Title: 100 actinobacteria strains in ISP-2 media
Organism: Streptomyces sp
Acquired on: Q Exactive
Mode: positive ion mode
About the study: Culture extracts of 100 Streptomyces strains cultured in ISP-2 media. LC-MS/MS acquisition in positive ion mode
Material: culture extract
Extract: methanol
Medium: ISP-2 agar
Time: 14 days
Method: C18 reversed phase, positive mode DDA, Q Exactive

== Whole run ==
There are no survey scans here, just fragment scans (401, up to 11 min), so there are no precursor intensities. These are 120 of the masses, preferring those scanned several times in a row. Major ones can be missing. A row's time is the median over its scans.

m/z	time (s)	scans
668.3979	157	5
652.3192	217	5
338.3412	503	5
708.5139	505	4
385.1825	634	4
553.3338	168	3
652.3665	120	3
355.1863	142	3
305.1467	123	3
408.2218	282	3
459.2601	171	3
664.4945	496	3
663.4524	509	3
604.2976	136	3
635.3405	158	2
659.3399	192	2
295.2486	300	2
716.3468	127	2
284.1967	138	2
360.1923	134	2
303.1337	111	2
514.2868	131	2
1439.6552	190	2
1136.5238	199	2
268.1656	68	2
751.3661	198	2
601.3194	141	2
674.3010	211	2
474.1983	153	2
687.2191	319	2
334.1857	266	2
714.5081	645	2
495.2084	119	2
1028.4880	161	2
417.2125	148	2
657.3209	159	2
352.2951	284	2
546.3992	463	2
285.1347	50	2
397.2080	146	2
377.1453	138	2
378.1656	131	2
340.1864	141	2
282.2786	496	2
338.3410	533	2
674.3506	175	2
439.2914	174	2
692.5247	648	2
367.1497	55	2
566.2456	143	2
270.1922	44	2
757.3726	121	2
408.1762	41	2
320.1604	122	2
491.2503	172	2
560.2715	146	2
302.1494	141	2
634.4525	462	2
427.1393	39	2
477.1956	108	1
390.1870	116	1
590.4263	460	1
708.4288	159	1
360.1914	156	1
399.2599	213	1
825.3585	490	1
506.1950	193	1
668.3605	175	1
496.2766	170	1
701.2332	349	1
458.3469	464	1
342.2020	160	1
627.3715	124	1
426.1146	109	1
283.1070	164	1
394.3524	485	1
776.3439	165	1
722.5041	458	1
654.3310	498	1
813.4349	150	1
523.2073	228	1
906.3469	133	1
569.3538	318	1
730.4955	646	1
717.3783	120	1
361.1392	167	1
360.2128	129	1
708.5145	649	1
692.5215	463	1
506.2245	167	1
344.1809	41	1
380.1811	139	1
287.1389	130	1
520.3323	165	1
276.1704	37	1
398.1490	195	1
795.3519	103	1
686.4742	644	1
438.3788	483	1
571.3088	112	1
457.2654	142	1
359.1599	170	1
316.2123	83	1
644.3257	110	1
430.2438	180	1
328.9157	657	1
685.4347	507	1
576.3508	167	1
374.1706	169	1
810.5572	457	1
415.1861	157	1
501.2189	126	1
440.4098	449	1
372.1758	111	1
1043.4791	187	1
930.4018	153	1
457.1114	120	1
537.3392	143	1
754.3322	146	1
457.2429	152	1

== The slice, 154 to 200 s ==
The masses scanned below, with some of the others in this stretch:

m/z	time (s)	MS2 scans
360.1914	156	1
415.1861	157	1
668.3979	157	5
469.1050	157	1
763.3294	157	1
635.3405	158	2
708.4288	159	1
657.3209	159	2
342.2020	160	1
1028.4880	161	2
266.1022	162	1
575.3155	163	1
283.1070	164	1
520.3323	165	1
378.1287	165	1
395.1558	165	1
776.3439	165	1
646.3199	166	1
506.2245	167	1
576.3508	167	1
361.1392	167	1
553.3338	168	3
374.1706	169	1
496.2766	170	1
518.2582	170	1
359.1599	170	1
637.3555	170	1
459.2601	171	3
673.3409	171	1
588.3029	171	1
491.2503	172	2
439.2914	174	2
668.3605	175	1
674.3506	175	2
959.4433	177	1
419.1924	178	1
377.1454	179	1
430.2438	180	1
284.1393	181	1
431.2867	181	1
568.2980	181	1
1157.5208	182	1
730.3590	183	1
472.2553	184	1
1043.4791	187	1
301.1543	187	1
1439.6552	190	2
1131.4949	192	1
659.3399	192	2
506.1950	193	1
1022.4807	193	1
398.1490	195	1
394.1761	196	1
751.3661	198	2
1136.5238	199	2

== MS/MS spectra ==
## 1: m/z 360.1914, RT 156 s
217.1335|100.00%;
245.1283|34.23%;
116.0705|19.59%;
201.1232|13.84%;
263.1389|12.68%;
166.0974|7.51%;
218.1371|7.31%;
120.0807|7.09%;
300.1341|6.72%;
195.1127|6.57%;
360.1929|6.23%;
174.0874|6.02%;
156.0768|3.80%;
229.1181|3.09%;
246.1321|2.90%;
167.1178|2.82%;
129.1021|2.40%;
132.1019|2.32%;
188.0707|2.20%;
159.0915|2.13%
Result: [M+H]+ of C19H25N3O4; a weak lead is Pro-Phe-Pro, O=C(NC(Cc1ccccc1)C(=O)N1CCCC1C(=O)O)C1CCCN1 or something close to it.
Annotated peaks:
  116.0705: C5H10NO2+
  120.0807: C8H10N+
  166.0974: C8H12N3O+
  174.0874: C6H12N3O3+
  195.1127: C10H15N2O2+
  201.1232: C9H17N2O3+
  217.1335: C13H17N2O+
  245.1283: C14H17N2O2+
  263.1389: C14H19N2O3+ loss of C5H7NO
  300.1341: C16H18N3O3+ loss of C3H8O
  360.1929: C19H26N3O4+ (precursor)

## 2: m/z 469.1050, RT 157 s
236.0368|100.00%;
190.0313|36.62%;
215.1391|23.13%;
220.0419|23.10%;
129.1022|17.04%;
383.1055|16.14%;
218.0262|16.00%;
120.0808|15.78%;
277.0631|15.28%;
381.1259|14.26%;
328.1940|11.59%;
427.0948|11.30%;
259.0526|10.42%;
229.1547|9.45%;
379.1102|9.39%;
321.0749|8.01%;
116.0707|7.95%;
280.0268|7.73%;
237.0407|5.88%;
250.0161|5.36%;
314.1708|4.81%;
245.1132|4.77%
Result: Neutral losses: C2H2O to 427.0948, C3H2O3 to 383.1055. Low-mass fragments fit 120.0808 C8H10N+, 116.0707 C5H10NO2+. Tentative formulas, best first: C20H19F2N2O9+, score 0.18; C23H21N2O7S+, score 0.10.

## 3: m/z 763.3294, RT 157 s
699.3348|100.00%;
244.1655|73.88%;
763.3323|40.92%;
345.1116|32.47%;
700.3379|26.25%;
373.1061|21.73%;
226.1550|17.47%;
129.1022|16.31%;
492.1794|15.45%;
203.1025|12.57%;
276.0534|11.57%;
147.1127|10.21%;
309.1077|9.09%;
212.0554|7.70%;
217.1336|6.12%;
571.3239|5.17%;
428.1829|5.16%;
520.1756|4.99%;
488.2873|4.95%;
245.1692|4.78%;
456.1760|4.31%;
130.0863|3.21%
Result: Best ion formula, uncertain: C35H51N6O11S+.
Annotated peaks:
  129.1022: C6H13N2O+
  147.1127: C6H15N2O2+
  203.1025: C8H15N2O4+
  212.0554: C9H10NO5+
  217.1336: C13H17N2O+
  226.1550: C11H20N3O2+
  244.1655: C11H22N3O3+
  276.0534: C10H14NO6S+
  309.1077: C14H17N2O6+
  492.1794: C23H30N3O7S+
  520.1756: C24H30N3O8S+
  763.3323: C35H51N6O11S+ (precursor)

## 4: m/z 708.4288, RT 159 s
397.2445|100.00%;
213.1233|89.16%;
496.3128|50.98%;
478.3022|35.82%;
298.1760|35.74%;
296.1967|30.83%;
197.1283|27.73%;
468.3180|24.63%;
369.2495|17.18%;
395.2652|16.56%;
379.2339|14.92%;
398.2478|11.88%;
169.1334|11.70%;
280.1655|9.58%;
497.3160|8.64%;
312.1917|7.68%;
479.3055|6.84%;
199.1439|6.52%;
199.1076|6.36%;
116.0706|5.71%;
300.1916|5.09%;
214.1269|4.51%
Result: Likely CC(C)C(NC(=O)C(NC(=O)C1CCCN1C(=O)C(N)C(C)O)C(C)C)C(=O)NC(C(=O)N1CCCC1C(=O)N1CCCC1C(=O)O)C(C)C or a close isomer (C34H57N7O9, [M+H]+).
Annotated peaks:
  116.0706: C5H10NO2+
  169.1334: C9H17N2O+
  197.1283: C10H17N2O2+
  199.1076: C9H15N2O3+
  199.1439: C10H19N2O2+
  213.1233: C10H17N2O3+
  280.1655: C14H22N3O3+
  296.1967: C15H26N3O3+
  496.3128: C24H42N5O6+

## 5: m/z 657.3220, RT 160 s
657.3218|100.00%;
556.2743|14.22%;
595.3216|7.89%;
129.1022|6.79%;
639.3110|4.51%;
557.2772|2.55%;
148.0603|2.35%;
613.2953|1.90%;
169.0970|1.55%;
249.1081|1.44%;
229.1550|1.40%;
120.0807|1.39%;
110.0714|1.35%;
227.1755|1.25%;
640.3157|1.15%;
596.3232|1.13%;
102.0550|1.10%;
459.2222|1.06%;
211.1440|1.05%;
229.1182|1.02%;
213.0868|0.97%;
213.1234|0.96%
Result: Likely formula C30H46N6O9 ([M+Na]+, ion C30H46N6NaO9+).
Annotated peaks:
  102.0550: C4H8NO2+
  110.0714: C5H8N3+
  120.0807: C8H10N+
  129.1022: C6H13N2O+
  169.0970: C8H13N2O2+
  211.1440: C11H19N2O2+
  213.1234: C10H17N2O3+
  227.1755: C12H23N2O2+
  229.1550: C11H21N2O3+
  595.3216: C29H44N6NaO6+ loss of CH2O3
  639.3110: C30H44N6NaO8+ loss of H2O
  657.3218: C30H46N6NaO9+ (precursor)

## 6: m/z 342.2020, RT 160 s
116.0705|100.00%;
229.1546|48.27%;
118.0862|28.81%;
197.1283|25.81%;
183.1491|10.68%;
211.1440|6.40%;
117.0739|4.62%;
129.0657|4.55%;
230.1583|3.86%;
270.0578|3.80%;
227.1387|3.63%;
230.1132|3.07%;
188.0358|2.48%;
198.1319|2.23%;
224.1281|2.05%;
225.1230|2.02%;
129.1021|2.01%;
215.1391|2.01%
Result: Best ion formula, uncertain: C16H28N3O5+. Another ion of the same compound would help confirm this.
Annotated peaks:
  116.0705: C5H10NO2+
  118.0862: C5H12NO2+
  129.0657: C5H9N2O2+
  183.1491: C10H19N2O+
  197.1283: C10H17N2O2+
  211.1440: C11H19N2O2+
  229.1546: C11H21N2O3+

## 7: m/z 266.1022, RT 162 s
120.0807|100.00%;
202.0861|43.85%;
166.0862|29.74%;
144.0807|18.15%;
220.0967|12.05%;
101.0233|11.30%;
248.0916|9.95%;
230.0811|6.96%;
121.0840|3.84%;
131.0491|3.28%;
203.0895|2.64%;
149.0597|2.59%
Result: Likely N-succinyl-phenylalanine, O=C(O)CCC(=O)NC(Cc1ccccc1)C(=O)O (C13H15NO5, [M+H]+).
Annotated peaks:
  101.0233: C4H5O3+ (*C(=O)CCC(=O)O)
  120.0807: C8H10N+ phenylalanine immonium
  144.0807: C10H10N+
  166.0862: C9H12NO2+ (*NC(Cc1ccccc1)C(=O)O)
  202.0861: C12H12NO2+ loss of CH2O2 + H2O
  220.0967: C12H14NO3+ loss of CH2O2
  230.0811: C13H12NO3+ loss of 2 H2O
  248.0916: C13H14NO4+ loss of H2O
Chance of each structure for C13H15NO5 [M+H]+:
  0.74 N-succinyl-phenylalanine, O=C(O)CCC(=O)NC(Cc1ccccc1)C(=O)O
  0.26 something else

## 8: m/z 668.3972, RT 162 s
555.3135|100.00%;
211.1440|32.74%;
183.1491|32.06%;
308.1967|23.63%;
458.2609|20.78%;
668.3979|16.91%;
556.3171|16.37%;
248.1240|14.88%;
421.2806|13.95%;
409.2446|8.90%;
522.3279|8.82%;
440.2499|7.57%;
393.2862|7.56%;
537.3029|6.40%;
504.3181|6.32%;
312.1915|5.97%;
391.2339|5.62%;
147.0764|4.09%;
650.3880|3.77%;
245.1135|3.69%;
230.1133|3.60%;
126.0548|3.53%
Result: [M+H]+ of C31H53N7O9; a weak lead is CCC(C)C(N)C(=O)N1CCCC1C(=O)N1CCCC1C(=O)NC(CC(C)C)C(=O)NC(C(=O)NC(CCC(N)=O)C(=O)O)C(C)O or something close to it.
Annotated peaks:
  147.0764: C5H11N2O3+
  183.1491: C10H19N2O+
  211.1440: C11H19N2O2+
  248.1240: C9H18N3O5+
  308.1967: C16H26N3O3+
  440.2499: C20H34N5O6+
  458.2609: C20H36N5O7+
  522.3279: C26H44N5O6+
  555.3135: C25H43N6O8+
  668.3979: C31H54N7O9+ (precursor)
Chance of each structure for C31H53N7O9 [M+H]+:
  0.24 CCC(C)C(N)C(=O)N1CCCC1C(=O)N1CCCC1C(=O)NC(CC(C)C)C(=O)NC(C(=O)NC(CCC(N)=O)C(=O)O)C(C)O
  0.76 something else

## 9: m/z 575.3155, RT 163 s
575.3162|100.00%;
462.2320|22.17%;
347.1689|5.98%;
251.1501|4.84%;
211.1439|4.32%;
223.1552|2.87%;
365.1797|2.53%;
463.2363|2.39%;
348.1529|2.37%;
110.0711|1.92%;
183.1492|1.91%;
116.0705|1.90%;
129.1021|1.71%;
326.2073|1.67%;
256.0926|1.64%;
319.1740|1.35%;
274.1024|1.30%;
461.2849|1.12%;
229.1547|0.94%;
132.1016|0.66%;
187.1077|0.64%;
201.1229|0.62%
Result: Likely formula C26H44N6O7 ([M+Na]+, ion C26H44N6NaO7+).
Annotated peaks:
  110.0711: C5H8N3+
  116.0705: C5H10NO2+
  129.1021: C6H13N2O+
  183.1492: C10H19N2O+
  211.1439: C11H19N2O2+
  229.1547: C11H21N2O3+
  256.0926: C10H14N3O5+
  462.2320: C20H33N5NaO6+
  575.3162: C26H44N6NaO7+ (precursor)

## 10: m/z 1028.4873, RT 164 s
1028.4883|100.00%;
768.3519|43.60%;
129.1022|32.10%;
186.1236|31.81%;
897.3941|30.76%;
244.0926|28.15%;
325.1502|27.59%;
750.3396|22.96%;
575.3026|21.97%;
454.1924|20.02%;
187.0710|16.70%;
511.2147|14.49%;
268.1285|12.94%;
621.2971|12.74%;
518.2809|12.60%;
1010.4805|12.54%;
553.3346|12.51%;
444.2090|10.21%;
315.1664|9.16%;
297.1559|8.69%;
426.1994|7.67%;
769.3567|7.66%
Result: Neutral losses: H2O to 1010.4805.

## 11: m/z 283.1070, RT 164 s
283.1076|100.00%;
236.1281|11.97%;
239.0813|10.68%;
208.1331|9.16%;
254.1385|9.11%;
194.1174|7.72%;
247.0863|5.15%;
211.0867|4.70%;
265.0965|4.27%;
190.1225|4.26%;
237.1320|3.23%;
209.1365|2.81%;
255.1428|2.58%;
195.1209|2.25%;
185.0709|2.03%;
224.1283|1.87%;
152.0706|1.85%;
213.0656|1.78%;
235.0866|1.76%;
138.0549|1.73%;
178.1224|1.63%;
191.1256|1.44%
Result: Likely formula C16H14N2O3 ([M+H]+, ion C16H15N2O3+).

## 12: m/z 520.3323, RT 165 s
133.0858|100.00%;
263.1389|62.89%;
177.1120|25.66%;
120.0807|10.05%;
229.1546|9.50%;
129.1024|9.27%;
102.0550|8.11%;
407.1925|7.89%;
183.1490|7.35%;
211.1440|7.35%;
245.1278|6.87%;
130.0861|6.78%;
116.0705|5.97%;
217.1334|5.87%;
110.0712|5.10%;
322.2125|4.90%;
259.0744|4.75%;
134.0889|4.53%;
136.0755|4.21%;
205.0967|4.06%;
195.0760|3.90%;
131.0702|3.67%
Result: Likely undecaethylene glycol, OCCOCCOCCOCCOCCOCCOCCOCCOCCOCCOCCO or a close isomer (C22H46O12, [M+NH4]+). This scan alone may not settle the call.
Annotated peaks:
  133.0858: C6H13O3+
  177.1120: C8H17O4+
Chance of each structure for C22H46O12 [M+NH4]+:
  0.35 undecaethylene glycol, OCCOCCOCCOCCOCCOCCOCCOCCOCCOCCOCCO
  0.65 something else

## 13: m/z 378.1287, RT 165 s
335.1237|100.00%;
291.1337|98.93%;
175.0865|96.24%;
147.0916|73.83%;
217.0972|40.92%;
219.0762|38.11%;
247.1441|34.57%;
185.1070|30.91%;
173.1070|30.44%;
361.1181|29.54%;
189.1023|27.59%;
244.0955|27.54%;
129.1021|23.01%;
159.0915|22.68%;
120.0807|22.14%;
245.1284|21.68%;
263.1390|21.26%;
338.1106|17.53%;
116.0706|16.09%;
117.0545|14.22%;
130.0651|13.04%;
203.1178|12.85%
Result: Best ion formula, uncertain: C17H20N3O7+. Another ion of the same compound would help confirm this.
Annotated peaks:
  116.0706: C5H10NO2+
  117.0545: C5H9O3+
  120.0807: C8H10N+
  129.1021: C6H13N2O+
  130.0651: C9H8N+
  147.0916: C9H11N2+
  159.0915: C10H11N2+
  173.1070: C11H13N2+
  175.0865: C10H11N2O+
  185.1070: C12H13N2+
  189.1023: C11H13N2O+
  203.1178: C12H15N2O+
  217.0972: C12H13N2O2+
  219.0762: C11H11N2O3+
  244.0955: C14H14NO3+
  245.1284: C14H17N2O2+
  247.1441: C14H19N2O2+
  263.1390: C14H19N2O3+
  291.1337: C15H19N2O4+ loss of C2HNO3
  335.1237: C16H19N2O6+ loss of HNCO
  338.1106: C15H18N2O7+•

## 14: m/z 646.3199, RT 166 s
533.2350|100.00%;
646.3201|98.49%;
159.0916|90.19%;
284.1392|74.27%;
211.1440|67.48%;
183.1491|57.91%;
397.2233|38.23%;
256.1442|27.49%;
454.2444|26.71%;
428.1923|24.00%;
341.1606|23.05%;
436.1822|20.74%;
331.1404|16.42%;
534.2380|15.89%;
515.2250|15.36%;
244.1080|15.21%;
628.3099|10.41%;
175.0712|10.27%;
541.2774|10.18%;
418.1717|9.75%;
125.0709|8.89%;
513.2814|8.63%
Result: Likely formula C30H43N7O9 ([M+H]+, ion C30H44N7O9+).
Annotated peaks:
  125.0709: C6H9N2O+
  159.0916: C10H11N2+
  175.0712: C6H11N2O4+
  183.1491: C10H19N2O+
  211.1440: C11H19N2O2+
  244.1080: C13H14N3O2+
  256.1442: C15H18N3O+
  284.1392: C16H18N3O2+
  418.1717: C19H24N5O6+
  436.1822: C19H26N5O7+
  533.2350: C24H33N6O8+
  541.2774: C27H37N6O6+
  628.3099: C30H42N7O8+ loss of H2O
  646.3201: C30H44N7O9+ (precursor)

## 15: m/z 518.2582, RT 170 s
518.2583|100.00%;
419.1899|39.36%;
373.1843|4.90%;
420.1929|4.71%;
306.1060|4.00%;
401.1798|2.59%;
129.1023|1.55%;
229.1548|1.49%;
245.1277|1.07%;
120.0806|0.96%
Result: Likely formula C23H37N5O7 ([M+Na]+, ion C23H37N5NaO7+).
Annotated peaks:
  373.1843: C17H26N4NaO4+
  419.1899: C18H28N4NaO6+ loss of C5H9NO
  518.2583: C23H37N5NaO7+ (precursor)
Chance of each structure for C23H37N5O7 [M+Na]+:
  0.06 CC(C)CC(NC(=O)C1CCCN1C(=O)CNC(=O)C1CCC(=O)N1)C(=O)NC(C(=O)O)C(C)C (in silico)
  0.06 CCC(C)C(NC(=O)C1CCCN1C(=O)CNC(=O)C1CCC(=O)N1)C(=O)NC(C(=O)O)C(C)C (in silico)
  0.88 something else

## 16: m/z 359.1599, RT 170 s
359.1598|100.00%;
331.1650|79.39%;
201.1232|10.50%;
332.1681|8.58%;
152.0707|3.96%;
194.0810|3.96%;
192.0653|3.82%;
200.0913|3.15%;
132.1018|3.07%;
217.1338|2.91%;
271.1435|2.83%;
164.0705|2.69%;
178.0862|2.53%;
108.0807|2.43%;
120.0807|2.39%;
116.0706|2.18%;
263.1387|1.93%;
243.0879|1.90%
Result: Likely formula C19H22N2O5 ([M+H]+, ion C19H23N2O5+).
Annotated peaks:
  152.0707: C8H10NO2+
  192.0653: C10H10NO3+
  194.0810: C10H12NO3+
  201.1232: C9H17N2O3+
  331.1650: C18H23N2O4+ loss of CO
  359.1598: C19H23N2O5+ (precursor)

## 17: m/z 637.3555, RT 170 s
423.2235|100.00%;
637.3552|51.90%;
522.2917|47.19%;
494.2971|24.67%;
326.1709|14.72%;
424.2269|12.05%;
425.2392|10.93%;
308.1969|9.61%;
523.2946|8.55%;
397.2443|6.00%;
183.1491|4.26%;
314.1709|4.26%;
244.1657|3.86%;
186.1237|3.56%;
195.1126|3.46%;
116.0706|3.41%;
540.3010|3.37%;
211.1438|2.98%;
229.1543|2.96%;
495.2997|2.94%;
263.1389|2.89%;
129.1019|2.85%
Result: Unassigned.

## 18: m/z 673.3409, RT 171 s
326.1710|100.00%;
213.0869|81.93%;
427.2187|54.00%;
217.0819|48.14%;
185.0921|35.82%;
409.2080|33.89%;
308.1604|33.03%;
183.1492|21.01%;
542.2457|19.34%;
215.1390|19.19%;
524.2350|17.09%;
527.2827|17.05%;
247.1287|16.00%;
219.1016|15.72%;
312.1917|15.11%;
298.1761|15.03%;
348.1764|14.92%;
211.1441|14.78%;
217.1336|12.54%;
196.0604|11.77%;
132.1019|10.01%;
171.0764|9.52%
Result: Best ion formula, uncertain: C29H49N6O12+.
Annotated peaks:
  132.1019: C6H14NO2+
  171.0764: C7H11N2O3+
  183.1492: C10H19N2O+
  185.0921: C8H13N2O3+
  196.0604: C9H10NO4+
  211.1441: C11H19N2O2+
  213.0869: C9H13N2O4+
  215.1390: C10H19N2O3+
  217.0819: C8H13N2O5+
  217.1336: C13H17N2O+
  219.1016: C13H15O3+
  247.1287: C10H19N2O5+
  298.1761: C14H24N3O4+
  308.1604: C15H22N3O4+
  312.1917: C15H26N3O4+
  326.1710: C15H24N3O5+
  524.2350: C23H34N5O9+
  527.2827: C23H39N6O8+
  542.2457: C23H36N5O10+

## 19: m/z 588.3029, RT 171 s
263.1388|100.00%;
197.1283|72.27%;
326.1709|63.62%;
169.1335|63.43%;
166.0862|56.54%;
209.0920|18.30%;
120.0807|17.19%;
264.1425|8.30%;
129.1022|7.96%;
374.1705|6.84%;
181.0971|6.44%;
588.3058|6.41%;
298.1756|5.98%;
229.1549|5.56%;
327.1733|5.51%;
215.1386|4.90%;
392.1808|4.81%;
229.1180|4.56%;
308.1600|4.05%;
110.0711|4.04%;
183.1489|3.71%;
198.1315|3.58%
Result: Likely CC(C)C(NC(=O)C1CCCN1)C(=O)NC(CCC(=O)O)C(=O)N1CCCC1C(=O)NC(Cc1ccccc1)C(=O)O or a close isomer (C29H41N5O8, [M+H]+).
Annotated peaks:
  110.0711: C5H8N3+
  120.0807: C8H10N+
  129.1022: C6H13N2O+
  166.0862: C9H12NO2+
  169.1335: C9H17N2O+
  181.0971: C9H13N2O2+
  197.1283: C10H17N2O2+
  209.0920: C10H13N2O3+
  215.1386: C10H19N2O3+
  229.1180: C10H17N2O4+
  229.1549: C11H21N2O3+
  263.1388: C14H19N2O3+
  298.1756: C14H24N3O4+
  308.1600: C15H22N3O4+
  326.1709: C15H24N3O5+
  374.1705: C19H24N3O5+
  392.1808: C19H26N3O6+
  588.3058: C29H42N5O8+ (precursor)

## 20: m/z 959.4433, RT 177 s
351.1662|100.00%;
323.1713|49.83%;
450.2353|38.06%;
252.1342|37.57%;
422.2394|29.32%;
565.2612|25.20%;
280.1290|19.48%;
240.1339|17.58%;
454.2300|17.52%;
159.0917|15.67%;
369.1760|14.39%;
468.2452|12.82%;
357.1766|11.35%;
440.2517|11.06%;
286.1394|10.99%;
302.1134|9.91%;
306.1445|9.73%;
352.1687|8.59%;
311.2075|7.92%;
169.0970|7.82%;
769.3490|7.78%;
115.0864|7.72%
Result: Low-mass fragments fit 159.0917 C10H11N2+, 115.0864 C5H11N2O+.

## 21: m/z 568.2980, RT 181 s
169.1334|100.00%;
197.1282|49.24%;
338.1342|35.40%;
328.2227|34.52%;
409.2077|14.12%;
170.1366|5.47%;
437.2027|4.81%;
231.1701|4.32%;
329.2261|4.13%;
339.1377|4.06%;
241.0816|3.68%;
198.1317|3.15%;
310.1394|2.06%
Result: Likely formula C26H41N5O9 ([M+H]+, ion C26H42N5O9+).
Annotated peaks:
  169.1334: C9H17N2O+
  197.1282: C10H17N2O2+
  231.1701: C11H23N2O3+
  328.2227: C16H30N3O4+
  338.1342: C15H20N3O6+
  409.2077: C19H29N4O6+
  437.2027: C20H29N4O7+
Chance of each structure for C26H41N5O9 [M+H]+:
  0.08 CC(C)CC(NC(=O)C(NC(=O)C1CCCN1C(=O)C(CCC(=O)O)NC(=O)C1CCC(=O)N1)C(C)C)C(=O)O (in silico)
  0.03 CCC(C)C(NC(=O)C(NC(=O)C1CCCN1C(=O)C(CCC(=O)O)NC(=O)C1CCC(=O)N1)C(C)C)C(=O)O (in silico)
  0.89 something else

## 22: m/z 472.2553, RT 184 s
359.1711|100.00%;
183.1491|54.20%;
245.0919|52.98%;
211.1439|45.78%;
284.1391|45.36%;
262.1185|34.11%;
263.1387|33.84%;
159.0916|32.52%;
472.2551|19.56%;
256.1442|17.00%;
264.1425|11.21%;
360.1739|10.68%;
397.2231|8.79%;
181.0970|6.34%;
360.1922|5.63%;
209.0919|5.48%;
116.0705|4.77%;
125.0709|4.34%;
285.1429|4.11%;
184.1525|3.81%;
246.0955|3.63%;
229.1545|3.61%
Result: Likely formula C24H33N5O5 ([M+H]+, ion C24H34N5O5+). Class: Polypeptides.
Annotated peaks:
  116.0705: C5H10NO2+
  125.0709: C6H9N2O+
  159.0916: C10H11N2+
  181.0970: C9H13N2O2+
  183.1491: C10H19N2O+
  209.0919: C10H13N2O3+
  211.1439: C11H19N2O2+
  245.0919: C13H13N2O3+
  256.1442: C15H18N3O+
  262.1185: C13H16N3O3+
  263.1387: C14H19N2O3+
  284.1391: C16H18N3O2+
  359.1711: C18H23N4O4+
  360.1922: C19H26N3O4+
  397.2231: C22H29N4O3+ loss of C2H5NO2
  472.2551: C24H34N5O5+ (precursor)
Chance of each structure for C24H33N5O5 [M+H]+:
  0.05 CC(C)CC(N)C(=O)N1CCCC1C(=O)NC(Cc1c[nH]c2ccccc12)C(=O)NCC(=O)O (in silico)
  0.05 CCC(C)C(N)C(=O)N1CCCC1C(=O)NC(Cc1c[nH]c2ccccc12)C(=O)NCC(=O)O (in silico)
  0.90 something else

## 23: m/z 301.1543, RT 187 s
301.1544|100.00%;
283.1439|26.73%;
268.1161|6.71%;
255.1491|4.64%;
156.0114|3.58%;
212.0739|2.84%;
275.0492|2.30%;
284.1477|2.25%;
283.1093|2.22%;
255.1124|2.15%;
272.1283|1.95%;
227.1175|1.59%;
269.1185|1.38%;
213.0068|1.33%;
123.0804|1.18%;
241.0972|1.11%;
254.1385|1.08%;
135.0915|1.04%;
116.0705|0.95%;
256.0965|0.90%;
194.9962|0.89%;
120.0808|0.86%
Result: Likely formula C17H20N2O3 ([M+H]+, ion C17H21N2O3+).
Annotated peaks:
  123.0804: C8H11O+
  227.1175: C14H15N2O+ loss of C3H6O2
  241.0972: C14H13N2O2+ loss of C3H8O
  255.1124: C15H15N2O2+ loss of C2H6O
  255.1491: C16H19N2O+ loss of CH2O2
  272.1283: C16H18NO3+ loss of CH3N
  283.1439: C17H19N2O2+ loss of H2O
  301.1544: C17H21N2O3+ (precursor)

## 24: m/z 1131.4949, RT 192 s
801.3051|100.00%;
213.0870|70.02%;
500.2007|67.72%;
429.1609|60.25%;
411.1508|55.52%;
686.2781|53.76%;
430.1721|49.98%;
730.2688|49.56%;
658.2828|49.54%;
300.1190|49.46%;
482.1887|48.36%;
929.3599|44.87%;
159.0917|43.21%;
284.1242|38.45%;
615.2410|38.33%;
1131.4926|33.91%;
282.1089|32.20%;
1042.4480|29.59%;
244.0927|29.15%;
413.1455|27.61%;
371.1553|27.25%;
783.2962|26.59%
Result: Low-mass fragments fit 159.0917 C10H11N2+.

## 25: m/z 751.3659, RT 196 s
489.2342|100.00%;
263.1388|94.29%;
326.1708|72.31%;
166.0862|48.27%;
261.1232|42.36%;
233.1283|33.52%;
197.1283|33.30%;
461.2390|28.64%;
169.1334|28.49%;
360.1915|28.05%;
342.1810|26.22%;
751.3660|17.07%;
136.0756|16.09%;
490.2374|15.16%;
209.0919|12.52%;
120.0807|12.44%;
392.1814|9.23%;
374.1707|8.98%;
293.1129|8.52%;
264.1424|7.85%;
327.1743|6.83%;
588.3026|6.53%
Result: Likely CC(C)C(NC(=O)C1CCCN1C(=O)C(N)Cc1ccc(O)cc1)C(=O)NC(CCC(=O)O)C(=O)N1CCCC1C(=O)NC(Cc1ccccc1)C(=O)O or a close isomer (C38H50N6O10, [M+H]+).
Annotated peaks:
  120.0807: C8H10N+
  136.0756: C8H10NO+
  166.0862: C9H12NO2+
  169.1334: C9H17N2O+
  197.1283: C10H17N2O2+
  209.0919: C10H13N2O3+
  233.1283: C13H17N2O2+
  261.1232: C14H17N2O3+
  263.1388: C14H19N2O3+
  293.1129: C14H17N2O5+
  326.1708: C15H24N3O5+
  342.1810: C19H24N3O3+
  360.1915: C19H26N3O4+
  374.1707: C19H24N3O5+
  392.1814: C19H26N3O6+
  489.2342: C24H33N4O7+
  588.3026: C29H42N5O8+
  751.3660: C38H51N6O10+ (precursor)

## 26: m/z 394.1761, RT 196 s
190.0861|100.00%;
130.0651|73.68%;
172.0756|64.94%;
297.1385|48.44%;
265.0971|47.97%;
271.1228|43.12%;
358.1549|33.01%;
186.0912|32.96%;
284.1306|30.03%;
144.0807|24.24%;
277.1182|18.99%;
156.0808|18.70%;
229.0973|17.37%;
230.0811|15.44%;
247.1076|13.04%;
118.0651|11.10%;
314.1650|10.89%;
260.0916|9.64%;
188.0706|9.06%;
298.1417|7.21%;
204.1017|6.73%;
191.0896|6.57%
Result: [M+H]+ of C22H23N3O4; a weak lead is NC(Cc1c(C(c2c[nH]c3ccccc23)C(O)CO)[nH]c2ccccc12)C(=O)O or something close to it.
Annotated peaks:
  118.0651: C8H8N+
  130.0651: C9H8N+
  144.0807: C10H10N+
  156.0808: C11H10N+
  172.0756: C11H10NO+
  186.0912: C12H12NO+
  188.0706: C11H10NO2+
  190.0861: C11H12NO2+
  204.1017: C12H14NO2+
  229.0973: C13H13N2O2+
  230.0811: C13H12NO3+
  247.1076: C13H15N2O3+
  260.0916: C14H14NO4+
  265.0971: C16H13N2O2+
  271.1228: C19H15N2+
  277.1182: C14H17N2O4+
  284.1306: C20H16N2+•
  297.1385: C21H17N2+
  314.1650: C21H20N3+ loss of CH4O4
  358.1549: C22H20N3O2+ loss of 2 H2O
Chance of each structure for C22H23N3O4 [M+H]+:
  0.42 NC(Cc1c(C(c2c[nH]c3ccccc23)C(O)CO)[nH]c2ccccc12)C(=O)O
  0.58 something else

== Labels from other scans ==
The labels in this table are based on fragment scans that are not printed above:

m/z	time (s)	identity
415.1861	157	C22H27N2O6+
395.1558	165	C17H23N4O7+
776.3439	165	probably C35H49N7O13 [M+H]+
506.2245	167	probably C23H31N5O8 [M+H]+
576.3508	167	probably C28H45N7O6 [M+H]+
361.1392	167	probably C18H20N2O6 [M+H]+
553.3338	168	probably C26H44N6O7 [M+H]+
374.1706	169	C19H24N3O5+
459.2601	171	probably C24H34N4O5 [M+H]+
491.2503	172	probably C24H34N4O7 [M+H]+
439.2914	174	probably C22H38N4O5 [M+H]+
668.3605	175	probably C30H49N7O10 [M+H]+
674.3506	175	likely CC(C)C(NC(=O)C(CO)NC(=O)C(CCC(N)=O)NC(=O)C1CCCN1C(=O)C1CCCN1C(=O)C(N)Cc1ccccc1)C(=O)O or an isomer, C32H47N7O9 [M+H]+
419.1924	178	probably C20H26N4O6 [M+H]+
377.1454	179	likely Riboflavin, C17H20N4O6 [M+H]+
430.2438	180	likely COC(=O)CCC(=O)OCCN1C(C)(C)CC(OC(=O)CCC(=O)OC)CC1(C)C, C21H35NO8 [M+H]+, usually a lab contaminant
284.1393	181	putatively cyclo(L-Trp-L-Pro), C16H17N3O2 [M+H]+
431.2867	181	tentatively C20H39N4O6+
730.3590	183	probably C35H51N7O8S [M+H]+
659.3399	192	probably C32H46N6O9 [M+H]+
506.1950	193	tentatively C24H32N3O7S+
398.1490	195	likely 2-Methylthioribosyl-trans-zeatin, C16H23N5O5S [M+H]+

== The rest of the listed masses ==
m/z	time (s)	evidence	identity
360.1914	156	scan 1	tentatively Pro-Phe-Pro or an isomer, C19H25N3O4 [M+H]+
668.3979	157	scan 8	tentatively CCC(C)C(N)C(=O)N1CCCC1C(=O)N1CCCC1C(=O)NC(CC(C)C)C(=O)NC(C(=O)NC(CCC(N)=O)C(=O)O)C(C)O or an isomer, C31H53N7O9 [M+H]+
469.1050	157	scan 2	unlabelled
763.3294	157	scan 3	tentatively C35H51N6O11S+
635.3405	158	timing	probably [M+H]+ of the molecule that gives 657.3209 (C30H46N6O9)
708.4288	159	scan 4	likely CC(C)C(NC(=O)C(NC(=O)C1CCCN1C(=O)C(N)C(C)O)C(C)C)C(=O)NC(C(=O)N1CCCC1C(=O)N1CCCC1C(=O)O)C(C)C or an isomer, C34H57N7O9 [M+H]+
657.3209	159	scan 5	probably C30H46N6O9 [M+Na]+
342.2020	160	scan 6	tentatively C16H28N3O5+
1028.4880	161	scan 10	unlabelled
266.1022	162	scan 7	likely N-succinyl-phenylalanine, C13H15NO5 [M+H]+
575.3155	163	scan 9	probably C26H44N6O7 [M+Na]+
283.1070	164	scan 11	probably C16H14N2O3 [M+H]+
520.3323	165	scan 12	likely undecaethylene glycol or an isomer, C22H46O12 [M+NH4]+, usually a lab contaminant
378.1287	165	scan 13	tentatively C17H20N3O7+
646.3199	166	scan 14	probably C30H43N7O9 [M+H]+
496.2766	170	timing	probably [M+H]+ of the molecule that gives 518.2582 (C23H37N5O7)
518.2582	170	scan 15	probably C23H37N5O7 [M+Na]+
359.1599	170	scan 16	probably C19H22N2O5 [M+H]+
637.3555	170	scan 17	unlabelled
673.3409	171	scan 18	tentatively C29H49N6O12+
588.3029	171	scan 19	likely CC(C)C(NC(=O)C1CCCN1)C(=O)NC(CCC(=O)O)C(=O)N1CCCC1C(=O)NC(Cc1ccccc1)C(=O)O or an isomer, C29H41N5O8 [M+H]+
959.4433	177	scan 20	unlabelled
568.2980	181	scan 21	probably C26H41N5O9 [M+H]+
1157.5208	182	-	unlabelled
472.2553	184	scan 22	probably C24H33N5O5 [M+H]+
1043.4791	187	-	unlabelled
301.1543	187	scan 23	probably C17H20N2O3 [M+H]+
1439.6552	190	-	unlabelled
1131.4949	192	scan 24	unlabelled
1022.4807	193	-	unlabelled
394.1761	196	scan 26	tentatively NC(Cc1c(C(c2c[nH]c3ccccc23)C(O)CO)[nH]c2ccccc12)C(=O)O or an isomer, C22H23N3O4 [M+H]+
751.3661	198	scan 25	likely CC(C)C(NC(=O)C1CCCN1C(=O)C(N)Cc1ccc(O)cc1)C(=O)NC(CCC(=O)O)C(=O)N1CCCC1C(=O)NC(Cc1ccccc1)C(=O)O or an isomer, C38H50N6O10 [M+H]+
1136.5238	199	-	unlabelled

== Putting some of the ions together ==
- At 159 s, 2 masses probably come from one molecule, C30H46N6O9: 657.3209 [M+Na]+ and 635.3405 [M+H]+.
- At 170 s, 2 masses probably come from one molecule, C23H37N5O7: 518.2582 [M+Na]+ and 496.2766 [M+H]+.